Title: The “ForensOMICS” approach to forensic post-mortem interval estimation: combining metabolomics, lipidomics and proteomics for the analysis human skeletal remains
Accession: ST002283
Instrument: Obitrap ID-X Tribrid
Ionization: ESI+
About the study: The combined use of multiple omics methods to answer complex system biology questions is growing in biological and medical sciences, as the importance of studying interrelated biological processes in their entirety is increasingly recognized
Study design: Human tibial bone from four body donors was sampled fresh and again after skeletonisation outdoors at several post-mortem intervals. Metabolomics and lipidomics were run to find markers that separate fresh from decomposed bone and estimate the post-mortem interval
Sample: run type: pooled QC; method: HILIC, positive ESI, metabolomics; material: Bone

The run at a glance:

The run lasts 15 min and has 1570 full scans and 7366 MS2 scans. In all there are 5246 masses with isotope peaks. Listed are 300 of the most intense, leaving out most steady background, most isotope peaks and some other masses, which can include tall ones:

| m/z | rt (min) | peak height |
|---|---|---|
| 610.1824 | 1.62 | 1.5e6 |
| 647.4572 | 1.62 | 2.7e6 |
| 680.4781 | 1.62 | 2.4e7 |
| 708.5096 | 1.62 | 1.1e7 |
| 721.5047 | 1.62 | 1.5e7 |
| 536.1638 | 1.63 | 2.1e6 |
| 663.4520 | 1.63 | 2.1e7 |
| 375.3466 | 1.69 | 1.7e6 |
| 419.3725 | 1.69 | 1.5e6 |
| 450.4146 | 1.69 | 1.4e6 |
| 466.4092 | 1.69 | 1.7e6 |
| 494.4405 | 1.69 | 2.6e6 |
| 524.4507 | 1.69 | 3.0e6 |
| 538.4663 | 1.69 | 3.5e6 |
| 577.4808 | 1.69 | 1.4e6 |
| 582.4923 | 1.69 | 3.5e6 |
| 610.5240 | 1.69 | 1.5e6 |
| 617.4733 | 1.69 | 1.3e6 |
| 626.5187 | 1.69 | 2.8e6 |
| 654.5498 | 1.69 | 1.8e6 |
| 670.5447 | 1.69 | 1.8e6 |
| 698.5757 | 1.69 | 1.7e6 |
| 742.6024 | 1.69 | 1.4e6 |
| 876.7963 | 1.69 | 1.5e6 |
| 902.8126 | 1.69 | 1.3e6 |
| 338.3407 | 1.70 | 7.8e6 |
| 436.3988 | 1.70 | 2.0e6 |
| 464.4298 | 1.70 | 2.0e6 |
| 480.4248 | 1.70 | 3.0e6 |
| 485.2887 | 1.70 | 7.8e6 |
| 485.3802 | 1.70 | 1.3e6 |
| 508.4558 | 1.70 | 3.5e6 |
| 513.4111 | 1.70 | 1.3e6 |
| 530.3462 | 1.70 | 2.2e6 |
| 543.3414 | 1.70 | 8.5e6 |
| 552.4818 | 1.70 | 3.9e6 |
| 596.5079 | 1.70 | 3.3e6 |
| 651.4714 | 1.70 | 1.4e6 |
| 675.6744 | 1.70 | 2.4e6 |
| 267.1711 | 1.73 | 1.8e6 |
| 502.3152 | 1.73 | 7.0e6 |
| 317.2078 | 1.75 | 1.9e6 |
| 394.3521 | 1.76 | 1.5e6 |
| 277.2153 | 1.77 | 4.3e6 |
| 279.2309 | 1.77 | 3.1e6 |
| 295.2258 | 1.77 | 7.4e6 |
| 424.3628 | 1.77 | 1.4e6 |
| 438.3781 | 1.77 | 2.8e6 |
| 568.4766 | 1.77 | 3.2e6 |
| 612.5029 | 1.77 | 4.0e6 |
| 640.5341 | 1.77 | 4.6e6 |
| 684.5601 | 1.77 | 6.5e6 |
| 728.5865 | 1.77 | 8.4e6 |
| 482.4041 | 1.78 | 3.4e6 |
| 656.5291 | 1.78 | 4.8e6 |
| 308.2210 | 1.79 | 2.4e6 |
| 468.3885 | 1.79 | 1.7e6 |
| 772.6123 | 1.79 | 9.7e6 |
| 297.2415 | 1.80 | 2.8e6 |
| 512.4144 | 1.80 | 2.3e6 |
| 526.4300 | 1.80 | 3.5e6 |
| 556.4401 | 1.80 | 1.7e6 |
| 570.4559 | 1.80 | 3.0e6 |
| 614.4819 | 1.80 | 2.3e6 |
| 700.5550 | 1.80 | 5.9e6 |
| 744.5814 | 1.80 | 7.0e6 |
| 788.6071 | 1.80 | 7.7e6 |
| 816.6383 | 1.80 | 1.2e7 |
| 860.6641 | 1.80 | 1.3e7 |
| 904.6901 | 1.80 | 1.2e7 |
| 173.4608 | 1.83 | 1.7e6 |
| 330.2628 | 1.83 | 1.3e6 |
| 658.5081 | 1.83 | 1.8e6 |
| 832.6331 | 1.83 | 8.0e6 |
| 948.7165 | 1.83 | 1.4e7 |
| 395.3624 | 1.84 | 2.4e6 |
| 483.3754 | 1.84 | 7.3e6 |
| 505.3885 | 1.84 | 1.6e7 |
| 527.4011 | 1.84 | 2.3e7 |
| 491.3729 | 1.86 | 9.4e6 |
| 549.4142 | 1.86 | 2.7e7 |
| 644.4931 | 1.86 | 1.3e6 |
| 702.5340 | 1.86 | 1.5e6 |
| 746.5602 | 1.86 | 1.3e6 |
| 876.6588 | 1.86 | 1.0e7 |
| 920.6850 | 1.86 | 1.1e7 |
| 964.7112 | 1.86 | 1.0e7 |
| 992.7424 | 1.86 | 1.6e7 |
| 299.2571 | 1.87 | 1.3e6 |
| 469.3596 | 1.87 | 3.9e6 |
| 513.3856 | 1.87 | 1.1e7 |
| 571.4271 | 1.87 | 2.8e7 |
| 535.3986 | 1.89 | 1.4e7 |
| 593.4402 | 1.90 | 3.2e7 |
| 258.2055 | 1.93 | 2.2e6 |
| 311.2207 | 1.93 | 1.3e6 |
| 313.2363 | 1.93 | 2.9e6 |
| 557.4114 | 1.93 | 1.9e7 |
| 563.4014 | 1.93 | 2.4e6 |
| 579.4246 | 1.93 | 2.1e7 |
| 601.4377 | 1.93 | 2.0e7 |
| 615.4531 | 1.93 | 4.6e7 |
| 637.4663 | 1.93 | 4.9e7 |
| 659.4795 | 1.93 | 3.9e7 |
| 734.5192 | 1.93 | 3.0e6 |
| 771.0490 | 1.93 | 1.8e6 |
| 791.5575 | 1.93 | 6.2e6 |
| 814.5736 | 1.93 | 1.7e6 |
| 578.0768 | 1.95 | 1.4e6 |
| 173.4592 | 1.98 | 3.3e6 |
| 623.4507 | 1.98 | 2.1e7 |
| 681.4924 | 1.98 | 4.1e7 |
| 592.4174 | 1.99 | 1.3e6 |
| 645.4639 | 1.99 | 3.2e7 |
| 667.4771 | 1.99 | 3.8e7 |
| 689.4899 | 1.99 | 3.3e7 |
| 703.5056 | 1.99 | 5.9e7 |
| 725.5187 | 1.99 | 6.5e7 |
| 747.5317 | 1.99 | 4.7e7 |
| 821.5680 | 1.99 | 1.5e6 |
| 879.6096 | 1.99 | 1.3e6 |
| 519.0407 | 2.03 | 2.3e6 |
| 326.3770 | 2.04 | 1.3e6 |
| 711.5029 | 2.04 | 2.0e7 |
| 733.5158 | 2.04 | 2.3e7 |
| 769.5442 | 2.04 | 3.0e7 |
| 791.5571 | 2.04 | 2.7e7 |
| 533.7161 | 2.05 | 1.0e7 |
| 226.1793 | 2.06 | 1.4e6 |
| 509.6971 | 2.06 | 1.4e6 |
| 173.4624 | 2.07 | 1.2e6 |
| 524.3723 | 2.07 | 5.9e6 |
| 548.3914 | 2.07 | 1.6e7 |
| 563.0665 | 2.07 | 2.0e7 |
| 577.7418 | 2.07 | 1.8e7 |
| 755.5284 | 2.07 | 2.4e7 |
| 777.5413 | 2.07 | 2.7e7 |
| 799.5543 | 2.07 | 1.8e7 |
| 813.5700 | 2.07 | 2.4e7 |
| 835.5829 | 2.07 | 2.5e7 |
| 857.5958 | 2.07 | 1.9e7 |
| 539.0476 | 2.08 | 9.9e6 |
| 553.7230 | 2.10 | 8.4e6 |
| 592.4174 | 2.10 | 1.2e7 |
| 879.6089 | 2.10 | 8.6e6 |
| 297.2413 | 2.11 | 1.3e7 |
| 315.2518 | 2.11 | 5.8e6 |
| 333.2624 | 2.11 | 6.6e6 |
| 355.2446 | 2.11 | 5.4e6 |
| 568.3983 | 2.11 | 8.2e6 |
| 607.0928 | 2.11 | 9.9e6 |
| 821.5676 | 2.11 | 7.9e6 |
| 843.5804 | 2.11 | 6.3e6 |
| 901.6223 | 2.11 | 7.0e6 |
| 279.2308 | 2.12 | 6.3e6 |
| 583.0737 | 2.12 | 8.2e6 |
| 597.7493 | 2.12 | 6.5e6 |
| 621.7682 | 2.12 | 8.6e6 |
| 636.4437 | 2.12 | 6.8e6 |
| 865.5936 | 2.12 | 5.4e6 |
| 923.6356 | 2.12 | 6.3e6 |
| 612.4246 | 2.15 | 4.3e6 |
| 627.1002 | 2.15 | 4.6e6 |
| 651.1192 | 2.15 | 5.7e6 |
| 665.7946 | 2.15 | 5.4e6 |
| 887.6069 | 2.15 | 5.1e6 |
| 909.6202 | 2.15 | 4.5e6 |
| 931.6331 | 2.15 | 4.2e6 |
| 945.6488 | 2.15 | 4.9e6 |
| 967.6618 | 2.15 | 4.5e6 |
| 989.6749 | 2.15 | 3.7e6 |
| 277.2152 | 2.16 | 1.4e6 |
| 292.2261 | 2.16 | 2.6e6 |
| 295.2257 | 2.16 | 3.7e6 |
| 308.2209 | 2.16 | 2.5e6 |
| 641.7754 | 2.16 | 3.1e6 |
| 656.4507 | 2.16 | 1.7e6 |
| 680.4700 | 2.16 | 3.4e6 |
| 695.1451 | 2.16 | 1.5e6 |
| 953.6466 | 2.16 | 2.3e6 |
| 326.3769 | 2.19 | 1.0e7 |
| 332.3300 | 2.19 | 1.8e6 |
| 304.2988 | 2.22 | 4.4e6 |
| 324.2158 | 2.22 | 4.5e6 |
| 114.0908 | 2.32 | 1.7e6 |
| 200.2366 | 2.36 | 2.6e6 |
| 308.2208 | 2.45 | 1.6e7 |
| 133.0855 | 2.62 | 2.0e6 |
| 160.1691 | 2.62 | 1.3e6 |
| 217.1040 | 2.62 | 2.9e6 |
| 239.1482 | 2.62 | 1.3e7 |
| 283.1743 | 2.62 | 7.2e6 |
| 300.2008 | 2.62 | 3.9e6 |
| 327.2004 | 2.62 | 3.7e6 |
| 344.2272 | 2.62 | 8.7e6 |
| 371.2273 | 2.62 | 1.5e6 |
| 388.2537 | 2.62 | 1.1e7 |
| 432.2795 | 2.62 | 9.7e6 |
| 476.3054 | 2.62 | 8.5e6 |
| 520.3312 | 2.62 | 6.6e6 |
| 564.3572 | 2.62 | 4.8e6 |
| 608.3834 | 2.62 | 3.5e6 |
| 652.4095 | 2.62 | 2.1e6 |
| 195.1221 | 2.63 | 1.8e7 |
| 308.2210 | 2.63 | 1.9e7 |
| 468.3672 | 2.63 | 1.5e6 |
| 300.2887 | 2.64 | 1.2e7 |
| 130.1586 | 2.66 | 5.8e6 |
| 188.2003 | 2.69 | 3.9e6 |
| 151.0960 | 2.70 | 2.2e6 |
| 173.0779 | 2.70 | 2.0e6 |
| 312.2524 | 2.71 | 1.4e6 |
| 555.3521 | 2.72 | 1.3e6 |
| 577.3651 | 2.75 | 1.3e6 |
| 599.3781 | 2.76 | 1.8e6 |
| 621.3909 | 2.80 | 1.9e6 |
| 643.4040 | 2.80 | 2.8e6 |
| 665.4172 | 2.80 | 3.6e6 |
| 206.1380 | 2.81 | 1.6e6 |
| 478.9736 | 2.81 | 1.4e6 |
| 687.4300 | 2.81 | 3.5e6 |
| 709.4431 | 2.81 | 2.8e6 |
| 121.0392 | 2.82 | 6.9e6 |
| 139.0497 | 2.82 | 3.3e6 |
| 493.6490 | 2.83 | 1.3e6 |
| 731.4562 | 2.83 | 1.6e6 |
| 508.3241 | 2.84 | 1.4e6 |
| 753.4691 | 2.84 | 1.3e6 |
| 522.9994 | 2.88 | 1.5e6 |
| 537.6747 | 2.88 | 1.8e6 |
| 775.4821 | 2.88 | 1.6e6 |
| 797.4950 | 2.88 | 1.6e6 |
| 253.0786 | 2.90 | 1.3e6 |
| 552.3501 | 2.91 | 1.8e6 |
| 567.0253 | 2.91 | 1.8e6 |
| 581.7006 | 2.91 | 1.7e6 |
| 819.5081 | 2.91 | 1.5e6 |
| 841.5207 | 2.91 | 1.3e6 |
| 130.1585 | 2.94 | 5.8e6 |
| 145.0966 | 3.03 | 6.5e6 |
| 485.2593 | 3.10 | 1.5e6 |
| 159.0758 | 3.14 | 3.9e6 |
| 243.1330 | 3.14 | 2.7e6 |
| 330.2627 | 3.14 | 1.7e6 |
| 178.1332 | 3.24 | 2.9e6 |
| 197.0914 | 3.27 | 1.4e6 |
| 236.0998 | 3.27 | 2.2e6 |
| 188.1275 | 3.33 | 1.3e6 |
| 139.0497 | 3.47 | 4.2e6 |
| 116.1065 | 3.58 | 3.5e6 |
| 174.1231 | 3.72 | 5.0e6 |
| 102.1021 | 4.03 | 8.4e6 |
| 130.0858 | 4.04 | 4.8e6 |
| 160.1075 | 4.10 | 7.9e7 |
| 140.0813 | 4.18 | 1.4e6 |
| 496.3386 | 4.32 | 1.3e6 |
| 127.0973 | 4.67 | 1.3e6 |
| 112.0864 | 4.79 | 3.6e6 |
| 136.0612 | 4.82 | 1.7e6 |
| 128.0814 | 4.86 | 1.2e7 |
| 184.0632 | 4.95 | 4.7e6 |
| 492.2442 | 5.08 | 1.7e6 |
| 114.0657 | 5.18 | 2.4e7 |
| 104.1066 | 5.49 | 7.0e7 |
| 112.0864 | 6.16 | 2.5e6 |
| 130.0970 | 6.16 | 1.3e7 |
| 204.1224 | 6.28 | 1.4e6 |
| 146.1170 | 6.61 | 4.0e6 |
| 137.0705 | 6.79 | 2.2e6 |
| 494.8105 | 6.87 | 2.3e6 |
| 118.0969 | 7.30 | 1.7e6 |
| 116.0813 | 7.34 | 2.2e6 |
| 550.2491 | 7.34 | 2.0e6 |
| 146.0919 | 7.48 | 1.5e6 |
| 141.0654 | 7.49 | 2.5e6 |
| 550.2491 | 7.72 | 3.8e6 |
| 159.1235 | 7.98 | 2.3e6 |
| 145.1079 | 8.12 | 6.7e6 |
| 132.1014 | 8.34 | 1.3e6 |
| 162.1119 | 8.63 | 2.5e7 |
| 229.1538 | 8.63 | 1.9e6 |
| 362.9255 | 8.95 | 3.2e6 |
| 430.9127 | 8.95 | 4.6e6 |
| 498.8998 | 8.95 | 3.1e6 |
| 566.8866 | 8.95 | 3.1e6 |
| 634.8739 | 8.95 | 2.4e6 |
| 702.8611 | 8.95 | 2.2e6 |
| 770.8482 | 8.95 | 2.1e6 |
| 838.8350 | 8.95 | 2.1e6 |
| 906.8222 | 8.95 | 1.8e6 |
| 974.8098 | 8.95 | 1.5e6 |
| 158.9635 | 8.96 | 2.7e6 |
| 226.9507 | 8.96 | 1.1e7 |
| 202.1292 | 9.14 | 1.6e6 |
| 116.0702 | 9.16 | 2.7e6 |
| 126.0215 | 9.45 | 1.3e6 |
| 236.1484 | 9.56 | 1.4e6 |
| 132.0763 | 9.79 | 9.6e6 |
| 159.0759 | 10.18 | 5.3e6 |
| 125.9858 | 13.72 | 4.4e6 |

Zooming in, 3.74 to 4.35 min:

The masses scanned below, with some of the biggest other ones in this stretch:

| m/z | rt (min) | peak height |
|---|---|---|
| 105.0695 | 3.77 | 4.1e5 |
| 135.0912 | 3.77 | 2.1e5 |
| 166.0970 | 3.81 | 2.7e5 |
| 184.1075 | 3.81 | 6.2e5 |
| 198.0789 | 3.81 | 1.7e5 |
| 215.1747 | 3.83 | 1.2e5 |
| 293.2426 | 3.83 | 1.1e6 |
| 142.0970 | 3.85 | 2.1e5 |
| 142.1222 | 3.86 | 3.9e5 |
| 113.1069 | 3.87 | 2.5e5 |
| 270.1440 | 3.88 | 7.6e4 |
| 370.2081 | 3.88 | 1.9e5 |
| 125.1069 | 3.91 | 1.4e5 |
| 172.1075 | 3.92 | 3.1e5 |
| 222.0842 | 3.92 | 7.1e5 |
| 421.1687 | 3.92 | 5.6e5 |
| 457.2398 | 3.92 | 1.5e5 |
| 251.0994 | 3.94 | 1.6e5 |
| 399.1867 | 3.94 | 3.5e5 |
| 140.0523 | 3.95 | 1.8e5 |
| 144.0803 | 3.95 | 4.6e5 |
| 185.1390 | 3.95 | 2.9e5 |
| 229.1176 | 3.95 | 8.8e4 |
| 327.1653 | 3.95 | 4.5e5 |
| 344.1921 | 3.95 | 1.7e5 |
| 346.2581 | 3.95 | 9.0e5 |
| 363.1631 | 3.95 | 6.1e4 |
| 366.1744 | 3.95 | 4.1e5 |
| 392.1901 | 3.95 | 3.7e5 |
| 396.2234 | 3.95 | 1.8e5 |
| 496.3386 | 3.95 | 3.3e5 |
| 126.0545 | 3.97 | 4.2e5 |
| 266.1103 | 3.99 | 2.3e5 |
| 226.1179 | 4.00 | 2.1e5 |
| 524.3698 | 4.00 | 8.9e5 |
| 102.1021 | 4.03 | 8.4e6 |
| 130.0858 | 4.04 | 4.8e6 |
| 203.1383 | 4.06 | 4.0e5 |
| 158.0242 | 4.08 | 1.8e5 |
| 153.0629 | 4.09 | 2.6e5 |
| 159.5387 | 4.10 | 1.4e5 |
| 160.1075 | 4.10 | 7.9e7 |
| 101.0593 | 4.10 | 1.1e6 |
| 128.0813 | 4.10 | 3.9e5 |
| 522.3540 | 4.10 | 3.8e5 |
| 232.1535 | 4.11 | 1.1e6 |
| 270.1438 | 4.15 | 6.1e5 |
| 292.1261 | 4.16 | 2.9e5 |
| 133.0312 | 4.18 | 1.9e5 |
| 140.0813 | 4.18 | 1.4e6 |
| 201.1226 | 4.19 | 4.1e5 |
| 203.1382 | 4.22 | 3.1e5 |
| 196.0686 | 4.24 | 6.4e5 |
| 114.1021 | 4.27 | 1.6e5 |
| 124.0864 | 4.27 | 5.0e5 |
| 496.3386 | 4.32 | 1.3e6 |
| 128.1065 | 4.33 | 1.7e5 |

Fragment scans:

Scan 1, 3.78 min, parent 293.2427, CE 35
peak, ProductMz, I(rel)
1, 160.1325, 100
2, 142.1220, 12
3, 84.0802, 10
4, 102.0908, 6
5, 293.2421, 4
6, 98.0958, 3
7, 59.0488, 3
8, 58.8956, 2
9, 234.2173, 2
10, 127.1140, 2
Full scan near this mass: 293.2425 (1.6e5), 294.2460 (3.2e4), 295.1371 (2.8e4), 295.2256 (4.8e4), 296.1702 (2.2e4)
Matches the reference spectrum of Edetol. Formula C14H32N2O4, ion [M+H]+, structure CC(O)CN(CCN(CC(C)O)CC(C)O)CC(C)O. A positional isomer or stereoisomer could give the same spectrum.
Annotated peaks:
  59.0488 C3H7O+
  84.0802 C5H10N+
  102.0908 C5H12NO+
  142.1220 C8H16NO+
  160.1325 C8H18NO2+
  293.2421 C14H33N2O4+ (precursor)

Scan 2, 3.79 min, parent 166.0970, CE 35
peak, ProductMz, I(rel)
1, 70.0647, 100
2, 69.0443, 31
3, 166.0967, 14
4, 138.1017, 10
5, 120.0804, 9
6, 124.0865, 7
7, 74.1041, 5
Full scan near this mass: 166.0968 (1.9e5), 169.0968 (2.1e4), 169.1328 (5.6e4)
Composition C8H12N3O+; not identified further. (p = 0.99).
Annotated peaks:
  69.0443 C3H5N2+ (C5H7NO lost)
  70.0647 C4H8N+ (C4H4N2O lost)
  124.0865 C6H10N3+ (C2H2O lost)
  138.1017 C7H12N3+ (CO lost)
  166.0967 C8H12N3O+ (precursor)

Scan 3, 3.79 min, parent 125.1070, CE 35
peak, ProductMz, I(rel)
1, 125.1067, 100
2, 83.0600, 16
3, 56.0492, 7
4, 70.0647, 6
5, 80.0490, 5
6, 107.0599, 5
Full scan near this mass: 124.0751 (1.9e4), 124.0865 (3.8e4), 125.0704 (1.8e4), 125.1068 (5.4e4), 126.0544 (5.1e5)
Composition C7H13N2+; not identified further. (p = 1.00).
Annotated peaks:
  56.0492 C3H6N+ (C4H7N lost)
  70.0647 C4H8N+ (C3H5N lost)
  80.0490 C5H6N+ (C2H7N lost)
  83.0600 C4H7N2+ (C3H6 lost)
  125.1067 C7H13N2+ (precursor)

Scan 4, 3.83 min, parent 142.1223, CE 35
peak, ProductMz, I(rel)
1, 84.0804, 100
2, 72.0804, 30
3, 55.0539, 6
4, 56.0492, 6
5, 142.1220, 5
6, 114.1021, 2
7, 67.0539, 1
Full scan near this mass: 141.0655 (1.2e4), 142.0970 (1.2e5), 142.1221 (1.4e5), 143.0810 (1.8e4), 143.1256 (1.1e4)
Composition C8H16NO+; not identified further. Possibly formed in the source. (p = 1.00).
Annotated peaks:
  55.0539 C4H7+ (C4H9NO lost)
  56.0492 C3H6N+ (C5H10O lost)
  72.0804 C4H10N+ (C4H6O lost)
  84.0804 C5H10N+ (C3H6O lost)
  142.1220 C8H16NO+ (precursor)

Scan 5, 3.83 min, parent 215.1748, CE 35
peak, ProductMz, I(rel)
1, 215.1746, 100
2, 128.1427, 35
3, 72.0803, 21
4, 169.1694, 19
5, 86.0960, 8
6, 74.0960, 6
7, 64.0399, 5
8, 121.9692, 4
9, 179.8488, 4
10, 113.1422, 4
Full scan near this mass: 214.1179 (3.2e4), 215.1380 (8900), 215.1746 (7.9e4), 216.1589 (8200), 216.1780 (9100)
Ion C11H23N2O2+, likely [M+H]+ of C11H22N2O2; structure open. (p = 0.92).
Annotated peaks:
  64.0399 CH6NO2+
  72.0803 C4H10N+
  74.0960 C4H12N+
  86.0960 C5H12N+
  128.1427 C8H18N+ (C3H5NO2 lost)
  169.1694 C10H21N2+ (CH2O2 lost)
  215.1746 C11H23N2O2+ (precursor)
Candidates for C11H22N2O2 [M+H]+, with the chance of each:
  0.18 CCCCN(CCCC)N=C(C)C(=O)O (in silico)
  0.05 2-[(dibutylamino)methylideneamino]acetic acid, CCCCN(C=NCC(=O)O)CCCC
  0.05 2-(octylhydrazinylidene)propanoic acid, CCCCCCCCNN=C(C)C(=O)O
  0.04 2-(2-ethylhexylhydrazinylidene)propanoic acid, CCCCC(CC)CNN=C(C)C(=O)O
  0.68 other

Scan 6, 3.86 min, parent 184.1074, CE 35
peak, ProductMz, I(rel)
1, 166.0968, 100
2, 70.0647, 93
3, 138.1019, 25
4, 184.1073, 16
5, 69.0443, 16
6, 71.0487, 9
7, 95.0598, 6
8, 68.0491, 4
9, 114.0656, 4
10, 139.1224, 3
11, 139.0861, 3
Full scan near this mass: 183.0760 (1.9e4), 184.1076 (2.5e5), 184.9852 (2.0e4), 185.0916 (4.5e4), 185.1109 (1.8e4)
Composition C8H14N3O2+; not identified further. (p = 0.99).
Annotated peaks:
  68.0491 C4H6N+
  69.0443 C3H5N2+
  70.0647 C4H8N+
  71.0487 C4H7O+
  95.0598 C5H7N2+ (C3H7NO2 lost)
  138.1019 C7H12N3+ (CH2O2 lost)
  166.0968 C8H12N3O+ (H2O lost)
  184.1073 C8H14N3O2+ (precursor)

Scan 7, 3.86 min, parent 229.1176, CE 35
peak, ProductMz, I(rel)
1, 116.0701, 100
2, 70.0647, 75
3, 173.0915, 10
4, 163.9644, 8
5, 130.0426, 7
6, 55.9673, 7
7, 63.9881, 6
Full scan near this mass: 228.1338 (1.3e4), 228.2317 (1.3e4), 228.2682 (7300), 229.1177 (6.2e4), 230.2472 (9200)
Ion C10H17N2O4+, likely [M+H]+ of C10H16N2O4; structure open. (p = 0.98). Likely class: Carboxylic acids and derivatives.
Annotated peaks:
  70.0647 C4H8N+
  116.0701 C5H10NO2+
  173.0915 C7H13N2O3+ (C3H4O lost)
Candidates for C10H16N2O4 [M+H]+, with the chance of each:
  0.22 1-[2-(propanoylamino)acetyl]pyrrolidine-2-carboxylic acid, CCC(=O)NCC(=O)N1CCCC1C(=O)O (in silico)
  0.78 other

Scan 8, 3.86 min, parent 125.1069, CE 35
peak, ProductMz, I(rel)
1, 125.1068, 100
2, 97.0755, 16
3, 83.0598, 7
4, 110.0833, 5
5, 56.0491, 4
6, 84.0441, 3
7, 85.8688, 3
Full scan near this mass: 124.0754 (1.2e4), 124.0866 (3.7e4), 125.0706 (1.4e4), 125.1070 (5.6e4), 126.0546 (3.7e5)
Composition C7H13N2+; not identified further. (p = 1.00).
Annotated peaks:
  56.0491 C3H6N+ (C4H7N lost)
  83.0598 C4H7N2+ (C3H6 lost)
  97.0755 C5H9N2+ (C2H4 lost)
  125.1068 C7H13N2+ (precursor)

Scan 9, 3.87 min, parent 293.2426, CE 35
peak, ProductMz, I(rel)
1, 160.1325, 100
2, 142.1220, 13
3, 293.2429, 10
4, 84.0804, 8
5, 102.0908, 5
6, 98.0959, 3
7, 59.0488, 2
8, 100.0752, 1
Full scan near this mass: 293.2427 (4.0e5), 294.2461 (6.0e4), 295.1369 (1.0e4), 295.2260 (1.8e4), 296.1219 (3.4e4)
Neutral formula C14H32N2O4 ([M+H]+); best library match Edetol, SMILES CC(O)CN(CCN(CC(C)O)CC(C)O)CC(C)O. No standard was run, so an isomer is possible.
Annotated peaks:
  59.0488 C3H7O+
  84.0804 C5H10N+
  102.0908 C5H12NO+
  142.1220 C8H16NO+
  160.1325 C8H18NO2+
  293.2429 C14H33N2O4+ (precursor)

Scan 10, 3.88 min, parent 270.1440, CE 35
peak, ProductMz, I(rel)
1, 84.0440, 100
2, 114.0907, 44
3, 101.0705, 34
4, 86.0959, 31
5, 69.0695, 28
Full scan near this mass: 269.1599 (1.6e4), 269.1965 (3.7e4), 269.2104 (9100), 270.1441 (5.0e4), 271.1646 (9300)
Ion C12H20N3O4+, likely [M+H]+ of C12H19N3O4; structure open. (p = 0.85). Likely class: Carboxylic acids and derivatives.
Annotated peaks:
  69.0695 C5H9+
  84.0440 C4H6NO+
  86.0959 C5H12N+
  101.0705 C4H9N2O+
  114.0907 C6H12NO+

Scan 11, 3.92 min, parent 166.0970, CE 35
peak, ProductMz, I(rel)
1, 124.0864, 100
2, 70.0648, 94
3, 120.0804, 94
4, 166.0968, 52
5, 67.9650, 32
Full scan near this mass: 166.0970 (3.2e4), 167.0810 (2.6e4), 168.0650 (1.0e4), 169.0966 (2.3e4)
Elutes with scan 6, which has this ion among its fragments, so it may be a piece broken off in the ion source. Without that clue: Ion C8H12N3O+, likely [M+H]+ of C8H11N3O; structure open. (p = 0.88).
Annotated peaks:
  70.0648 C4H8N+ (C4H4N2O lost)
  124.0864 C6H10N3+ (C2H2O lost)
  166.0968 C8H12N3O+ (precursor)
Candidates for C8H11N3O [M+H]+, with the chance of each:
  0.07 2,3-dimethyl-7,8-dihydro-5H-imidazo[1,2-a]pyrimidin-6-one, Cc1nc2n(c1C)CC(=O)CN2
  0.07 CC(=O)Nc1ccc(C)c(N)n1 (in silico)
  0.03 CC(=O)Nc1cc(C)cc(N)n1 (in silico)
  0.83 other

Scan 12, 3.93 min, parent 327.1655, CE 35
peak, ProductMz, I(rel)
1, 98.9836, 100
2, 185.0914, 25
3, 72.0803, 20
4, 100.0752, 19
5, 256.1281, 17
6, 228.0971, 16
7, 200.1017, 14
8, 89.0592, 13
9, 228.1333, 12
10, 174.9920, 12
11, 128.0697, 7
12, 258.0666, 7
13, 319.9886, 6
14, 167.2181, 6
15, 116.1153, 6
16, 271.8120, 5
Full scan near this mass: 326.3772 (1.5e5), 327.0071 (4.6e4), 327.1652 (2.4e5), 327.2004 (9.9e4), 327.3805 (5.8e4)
Best ion formula, uncertain: C14H23N4O5+. This ion alone may not settle the call. (p = 0.51).
Annotated peaks:
  72.0803 C4H10N+
  89.0592 C4H9O2+
  100.0752 C5H10NO+
  128.0697 C6H10NO2+
  185.0914 C8H13N2O3+
  200.1017 C8H14N3O3+
  228.0971 C9H14N3O4+ (C5H9NO lost)
  228.1333 C10H18N3O3+ (C4H5NO2 lost)
  256.1281 C11H18N3O4+ (C3H5NO lost)

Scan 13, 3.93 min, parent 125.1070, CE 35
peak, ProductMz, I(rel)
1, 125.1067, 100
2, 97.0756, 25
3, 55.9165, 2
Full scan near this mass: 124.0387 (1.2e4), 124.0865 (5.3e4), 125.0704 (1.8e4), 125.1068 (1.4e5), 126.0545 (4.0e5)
Composition C7H13N2+; not identified further. A better scan would help confirm this. (p = 0.98).
Annotated peaks:
  97.0756 C5H9N2+ (C2H4 lost)
  125.1067 C7H13N2+ (precursor)

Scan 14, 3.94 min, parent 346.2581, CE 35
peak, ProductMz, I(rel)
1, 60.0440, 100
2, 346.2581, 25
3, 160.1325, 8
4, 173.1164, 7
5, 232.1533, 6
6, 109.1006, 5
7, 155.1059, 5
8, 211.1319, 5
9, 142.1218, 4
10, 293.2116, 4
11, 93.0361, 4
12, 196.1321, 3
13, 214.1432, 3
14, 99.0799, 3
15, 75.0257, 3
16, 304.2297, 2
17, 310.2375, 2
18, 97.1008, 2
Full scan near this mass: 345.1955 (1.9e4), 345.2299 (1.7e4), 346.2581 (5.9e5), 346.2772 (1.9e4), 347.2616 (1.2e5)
Formula candidates: C18H36NO5+ 0.88. Top candidate: [M+H]+ of C18H35NO5. If C18H36NO5+: fragments: 232.1533 C11H22NO4+, 173.1164 C9H17O3+, 160.1325 C8H18NO2+, 155.1059 C9H15O2+, 142.1218 C8H16NO+, 109.1006 C8H13+, 60.0440 C2H6NO+.

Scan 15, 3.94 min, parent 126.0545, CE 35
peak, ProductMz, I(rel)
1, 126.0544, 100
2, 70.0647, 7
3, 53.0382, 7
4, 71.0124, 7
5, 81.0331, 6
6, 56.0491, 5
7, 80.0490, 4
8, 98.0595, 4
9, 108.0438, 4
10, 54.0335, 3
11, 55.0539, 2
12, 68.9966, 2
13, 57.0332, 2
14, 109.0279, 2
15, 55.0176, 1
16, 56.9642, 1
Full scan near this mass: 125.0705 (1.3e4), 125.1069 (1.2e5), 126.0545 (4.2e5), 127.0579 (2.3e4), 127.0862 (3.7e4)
Ion C6H8NO2+, likely [M+H]+ of C6H7NO2; structure open. (p = 0.99).
Annotated peaks:
  53.0382 C4H5+ (C2H3NO2 lost)
  54.0335 C3H4N+ (C3H4O2 lost)
  55.0176 C3H3O+ (C3H5NO lost)
  55.0539 C4H7+ (C2HNO2 lost)
  56.0491 C3H6N+ (C3H2O2 lost)
  57.0332 C3H5O+ (C3H3NO lost)
  68.9966 C3HO2+ (C3H7N lost)
  70.0647 C4H8N+ (C2O2 lost)
  71.0124 C3H3O2+ (C3H5N lost)
  80.0490 C5H6N+ (CH2O2 lost)
  81.0331 C5H5O+ (CH3NO lost)
  98.0595 C5H8NO+ (CO lost)
  108.0438 C6H6NO+ (H2O lost)
  109.0279 C6H5O2+ (NH3 lost)
  126.0544 C6H8NO2+ (precursor)
Candidates for C6H7NO2 [M+H]+, with the chance of each:
  0.06 2-methyl-4H-1,4-oxazepin-5-one, CC1=CNC(=O)C=CO1
  0.04 Cc1occc(=O)c1N (in silico)
  0.03 Cc1c(N)occc1=O (in silico)
  0.87 other

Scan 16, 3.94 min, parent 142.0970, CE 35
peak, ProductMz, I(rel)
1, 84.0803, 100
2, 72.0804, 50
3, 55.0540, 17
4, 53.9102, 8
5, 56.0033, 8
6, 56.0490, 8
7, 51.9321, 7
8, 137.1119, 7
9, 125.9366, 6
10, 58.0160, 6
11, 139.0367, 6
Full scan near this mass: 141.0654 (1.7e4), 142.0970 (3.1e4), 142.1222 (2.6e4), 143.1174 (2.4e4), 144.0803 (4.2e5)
Ion C6H12N3O+, likely [M+H]+ of C6H11N3O; structure open. (p = 0.86) The spectrum may be mixed.
Annotated peaks:
  55.0540 C4H7+ (C2H5N3O lost)
  56.0490 C3H6N+ (C3H6N2O lost)
  72.0804 C4H10N+ (C2H2N2O lost)
  84.0803 C5H10N+ (CH2N2O lost)
Candidates for C6H11N3O [M+H]+, with the chance of each:
  0.04 2-amino-4-propan-2-yl-1,4-dihydroimidazol-5-one, CC(C)C1N=C(N)NC1=O
  0.03 2-amino-4-propyl-1,4-dihydroimidazol-5-one, CCCC1N=C(N)NC1=O
  0.03 4-amino-5-ethyl-5-methyl-1H-imidazol-2-one, CCC1(C)NC(=O)N=C1N
  0.03 2-amino-4-ethyl-4-methyl-1H-imidazol-5-one, CCC1(C)N=C(N)NC1=O
  0.87 other

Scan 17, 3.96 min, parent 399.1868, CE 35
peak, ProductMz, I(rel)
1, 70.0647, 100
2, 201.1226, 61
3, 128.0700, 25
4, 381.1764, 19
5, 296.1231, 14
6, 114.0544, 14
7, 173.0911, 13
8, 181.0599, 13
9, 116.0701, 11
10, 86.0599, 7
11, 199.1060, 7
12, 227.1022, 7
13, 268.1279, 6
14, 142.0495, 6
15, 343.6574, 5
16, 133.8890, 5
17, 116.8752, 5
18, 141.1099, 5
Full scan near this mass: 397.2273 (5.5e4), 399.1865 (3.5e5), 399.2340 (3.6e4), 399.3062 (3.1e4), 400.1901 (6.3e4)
Ion C17H27N4O7+, likely [M+H]+ of C17H26N4O7; structure open. (p = 0.77). Likely class: Polypeptides. A better scan would help confirm this.
Annotated peaks:
  70.0647 C4H8N+
  86.0599 C4H8NO+
  114.0544 C5H8NO2+
  116.0701 C5H10NO2+
  128.0700 C6H10NO2+
  142.0495 C6H8NO3+
  173.0911 C7H13N2O3+
  181.0599 C8H9N2O3+
  199.1060 C9H15N2O3+
  201.1226 C9H17N2O3+
  227.1022 C10H15N2O4+
  268.1279 C12H18N3O4+
  296.1231 C13H18N3O5+

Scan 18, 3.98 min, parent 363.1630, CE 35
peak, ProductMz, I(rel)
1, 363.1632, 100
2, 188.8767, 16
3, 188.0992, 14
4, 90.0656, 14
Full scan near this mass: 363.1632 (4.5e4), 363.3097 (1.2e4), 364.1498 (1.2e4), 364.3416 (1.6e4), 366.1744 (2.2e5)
Best ion formula, uncertain: C15H24N4NaO5+. This ion alone may not settle the call. (p = 0.71).
Annotated peaks:
  188.0992 C5H15N3NaO3+
  363.1632 C15H24N4NaO5+ (precursor)

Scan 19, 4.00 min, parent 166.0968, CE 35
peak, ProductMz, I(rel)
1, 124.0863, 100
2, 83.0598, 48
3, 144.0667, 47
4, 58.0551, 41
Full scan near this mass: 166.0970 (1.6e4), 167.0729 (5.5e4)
Appears at about the same time as scan 6, whose fragments include this mass, so it may be a piece formed before the scan. From this scan alone: Ion C8H12N3O+, likely [M+H]+ of C8H11N3O; structure open. (p = 0.72).
Annotated peaks:
  83.0598 C4H7N2+ (C4H5NO lost)
  124.0863 C6H10N3+ (C2H2O lost)

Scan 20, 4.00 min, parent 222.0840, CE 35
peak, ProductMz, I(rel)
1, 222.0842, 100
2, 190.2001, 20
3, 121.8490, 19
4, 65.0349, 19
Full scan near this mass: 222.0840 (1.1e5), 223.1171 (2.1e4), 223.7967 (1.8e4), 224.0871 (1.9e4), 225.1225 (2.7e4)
Composition C8H13N3NaO3+; not identified further. This ion alone may not settle the call.

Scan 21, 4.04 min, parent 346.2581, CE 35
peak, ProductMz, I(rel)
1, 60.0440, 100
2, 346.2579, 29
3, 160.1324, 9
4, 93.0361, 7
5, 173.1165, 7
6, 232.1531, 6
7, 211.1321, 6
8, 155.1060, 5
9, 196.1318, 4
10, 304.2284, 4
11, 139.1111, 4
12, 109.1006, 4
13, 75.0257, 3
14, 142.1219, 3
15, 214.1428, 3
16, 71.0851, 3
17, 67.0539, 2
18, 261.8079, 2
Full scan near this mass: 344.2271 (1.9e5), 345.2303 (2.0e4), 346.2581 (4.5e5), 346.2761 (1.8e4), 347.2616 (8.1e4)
Formula candidates: C18H36NO5+ 0.30.

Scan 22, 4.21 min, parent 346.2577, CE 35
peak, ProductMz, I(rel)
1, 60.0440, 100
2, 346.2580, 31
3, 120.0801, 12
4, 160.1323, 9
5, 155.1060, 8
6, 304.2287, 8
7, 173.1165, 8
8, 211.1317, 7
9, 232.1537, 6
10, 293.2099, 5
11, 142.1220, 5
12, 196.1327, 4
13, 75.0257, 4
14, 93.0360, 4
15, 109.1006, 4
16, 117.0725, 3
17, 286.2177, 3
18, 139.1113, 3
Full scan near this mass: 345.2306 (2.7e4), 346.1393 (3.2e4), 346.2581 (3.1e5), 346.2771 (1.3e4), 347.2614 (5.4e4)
Formula candidates: C18H36NO5+ 0.73. If C18H36NO5+: assigned product ions: 293.2099 C18H29O3+, 232.1537 C11H22NO4+, 173.1165 C9H17O3+, 160.1323 C8H18NO2+, 155.1060 C9H15O2+, 142.1220 C8H16NO+, 120.0801 C8H10N+, 60.0440 C2H6NO+.

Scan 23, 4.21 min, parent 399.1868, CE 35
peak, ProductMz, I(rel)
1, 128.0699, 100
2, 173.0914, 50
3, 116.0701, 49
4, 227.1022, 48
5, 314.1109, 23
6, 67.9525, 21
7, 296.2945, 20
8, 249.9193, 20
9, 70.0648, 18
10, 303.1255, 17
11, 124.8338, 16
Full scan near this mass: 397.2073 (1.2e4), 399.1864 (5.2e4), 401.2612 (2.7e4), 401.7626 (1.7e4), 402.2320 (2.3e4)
Ion C17H27N4O7+, likely [M+H]+ of C17H26N4O7; structure open. (p = 0.79). Likely class: Polypeptides.
Annotated peaks:
  70.0648 C4H8N+
  116.0701 C5H10NO2+
  128.0699 C6H10NO2+
  173.0914 C7H13N2O3+
  227.1022 C10H15N2O4+
  314.1109 C16H16N3O4+

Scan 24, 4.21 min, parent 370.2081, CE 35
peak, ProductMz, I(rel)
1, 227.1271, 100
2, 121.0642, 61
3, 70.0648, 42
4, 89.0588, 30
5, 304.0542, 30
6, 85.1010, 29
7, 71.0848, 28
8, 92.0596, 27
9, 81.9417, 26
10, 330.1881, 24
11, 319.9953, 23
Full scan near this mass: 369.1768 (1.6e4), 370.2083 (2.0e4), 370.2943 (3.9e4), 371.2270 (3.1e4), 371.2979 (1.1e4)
Not annotated. The spectrum may be mixed.

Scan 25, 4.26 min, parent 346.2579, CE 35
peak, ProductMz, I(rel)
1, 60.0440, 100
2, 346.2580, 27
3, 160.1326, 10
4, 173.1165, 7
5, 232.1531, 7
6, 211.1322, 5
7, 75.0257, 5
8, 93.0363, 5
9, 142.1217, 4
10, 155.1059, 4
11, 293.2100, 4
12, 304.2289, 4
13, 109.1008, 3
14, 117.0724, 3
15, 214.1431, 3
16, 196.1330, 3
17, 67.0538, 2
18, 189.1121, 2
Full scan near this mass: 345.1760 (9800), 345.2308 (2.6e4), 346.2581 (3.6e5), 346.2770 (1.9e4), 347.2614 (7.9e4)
Formula candidates: C18H36NO5+ 0.60. If C18H36NO5+: assigned product ions: 293.2100 C18H29O3+, 232.1531 C11H22NO4+, 173.1165 C9H17O3+, 160.1326 C8H18NO2+, 155.1059 C9H15O2+, 142.1217 C8H16NO+, 60.0440 C2H6NO+.

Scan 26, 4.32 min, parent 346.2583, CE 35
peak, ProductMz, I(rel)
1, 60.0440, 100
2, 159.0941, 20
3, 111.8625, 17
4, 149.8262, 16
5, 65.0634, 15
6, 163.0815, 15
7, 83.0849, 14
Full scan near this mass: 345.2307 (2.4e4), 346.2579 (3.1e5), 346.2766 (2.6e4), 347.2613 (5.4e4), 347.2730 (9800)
Formula candidates: C18H36NO5+ 0.19.

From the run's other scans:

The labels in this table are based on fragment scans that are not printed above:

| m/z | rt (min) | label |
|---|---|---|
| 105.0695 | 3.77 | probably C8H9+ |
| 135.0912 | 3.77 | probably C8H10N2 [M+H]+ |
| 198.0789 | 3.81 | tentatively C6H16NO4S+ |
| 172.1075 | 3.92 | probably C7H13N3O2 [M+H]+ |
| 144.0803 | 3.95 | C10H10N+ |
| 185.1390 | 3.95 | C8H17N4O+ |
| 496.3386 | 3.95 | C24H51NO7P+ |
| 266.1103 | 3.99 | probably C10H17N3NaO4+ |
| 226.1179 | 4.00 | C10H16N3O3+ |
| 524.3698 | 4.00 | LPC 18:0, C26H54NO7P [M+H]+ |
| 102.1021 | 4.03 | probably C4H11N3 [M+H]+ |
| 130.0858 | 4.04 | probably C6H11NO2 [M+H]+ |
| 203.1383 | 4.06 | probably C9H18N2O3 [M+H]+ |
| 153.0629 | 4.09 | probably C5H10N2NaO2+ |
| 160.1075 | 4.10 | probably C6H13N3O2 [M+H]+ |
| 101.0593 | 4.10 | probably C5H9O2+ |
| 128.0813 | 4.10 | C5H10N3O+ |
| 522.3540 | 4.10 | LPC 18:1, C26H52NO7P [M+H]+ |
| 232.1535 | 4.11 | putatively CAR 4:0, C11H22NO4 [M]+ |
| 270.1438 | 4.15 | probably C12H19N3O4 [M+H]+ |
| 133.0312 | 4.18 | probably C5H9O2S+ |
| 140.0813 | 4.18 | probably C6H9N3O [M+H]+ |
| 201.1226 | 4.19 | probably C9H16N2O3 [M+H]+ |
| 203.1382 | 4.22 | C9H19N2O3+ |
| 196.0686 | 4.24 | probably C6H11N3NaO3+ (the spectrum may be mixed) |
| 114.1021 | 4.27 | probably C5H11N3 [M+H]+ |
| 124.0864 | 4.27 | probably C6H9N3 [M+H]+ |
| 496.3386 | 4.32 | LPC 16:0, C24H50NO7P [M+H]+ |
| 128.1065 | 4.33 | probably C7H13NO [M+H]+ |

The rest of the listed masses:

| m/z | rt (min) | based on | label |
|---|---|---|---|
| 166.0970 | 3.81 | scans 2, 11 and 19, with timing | C8H12N3O+, probably an in-source fragment of the molecule that gives 184.1075 (C8H14N3O2+) |
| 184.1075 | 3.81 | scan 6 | C8H14N3O2+ |
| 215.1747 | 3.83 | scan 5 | probably C11H22N2O2 [M+H]+ |
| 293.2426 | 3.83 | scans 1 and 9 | putatively Edetol, C14H32N2O4 [M+H]+, usually a lab contaminant |
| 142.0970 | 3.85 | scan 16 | probably C6H11N3O [M+H]+ (the spectrum may be mixed) |
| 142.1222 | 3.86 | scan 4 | C8H16NO+ |
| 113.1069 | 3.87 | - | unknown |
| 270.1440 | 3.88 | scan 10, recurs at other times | probably C12H19N3O4 [M+H]+ (perhaps background, or a peak's tail) |
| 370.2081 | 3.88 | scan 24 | unknown |
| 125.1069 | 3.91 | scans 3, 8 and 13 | C7H13N2+ |
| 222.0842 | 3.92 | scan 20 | probably C8H13N3NaO3+ |
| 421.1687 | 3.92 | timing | probably [M+Na]+ of the molecule that gives 399.1867 (C17H26N4O7) |
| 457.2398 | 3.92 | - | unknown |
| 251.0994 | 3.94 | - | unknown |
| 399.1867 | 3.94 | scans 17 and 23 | probably C17H26N4O7 [M+H]+ |
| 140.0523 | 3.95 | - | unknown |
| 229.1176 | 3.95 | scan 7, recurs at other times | probably C10H16N2O4 [M+H]+ (perhaps background, or a peak's tail) |
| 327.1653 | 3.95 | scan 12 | tentatively C14H23N4O5+ |
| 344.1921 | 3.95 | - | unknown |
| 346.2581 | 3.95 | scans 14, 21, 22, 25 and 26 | unknown |
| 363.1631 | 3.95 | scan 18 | tentatively C15H24N4NaO5+ |
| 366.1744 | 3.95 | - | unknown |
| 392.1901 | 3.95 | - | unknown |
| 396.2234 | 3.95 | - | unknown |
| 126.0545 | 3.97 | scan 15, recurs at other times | probably C6H7NO2 [M+H]+ (perhaps background, or a peak's tail) |
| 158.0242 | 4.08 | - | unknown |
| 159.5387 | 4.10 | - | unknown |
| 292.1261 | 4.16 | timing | probably [M+Na]+ of the molecule that gives 270.1438 (C12H19N3O4) |

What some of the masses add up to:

- At 3.94 min, 2 masses probably come from one molecule, C17H26N4O7: 399.1867 [M+H]+ and 421.1687 [M+Na]+.
- At 4.15 min, 2 masses probably come from one molecule, C12H19N3O4: 270.1438 [M+H]+ and 292.1261 [M+Na]+.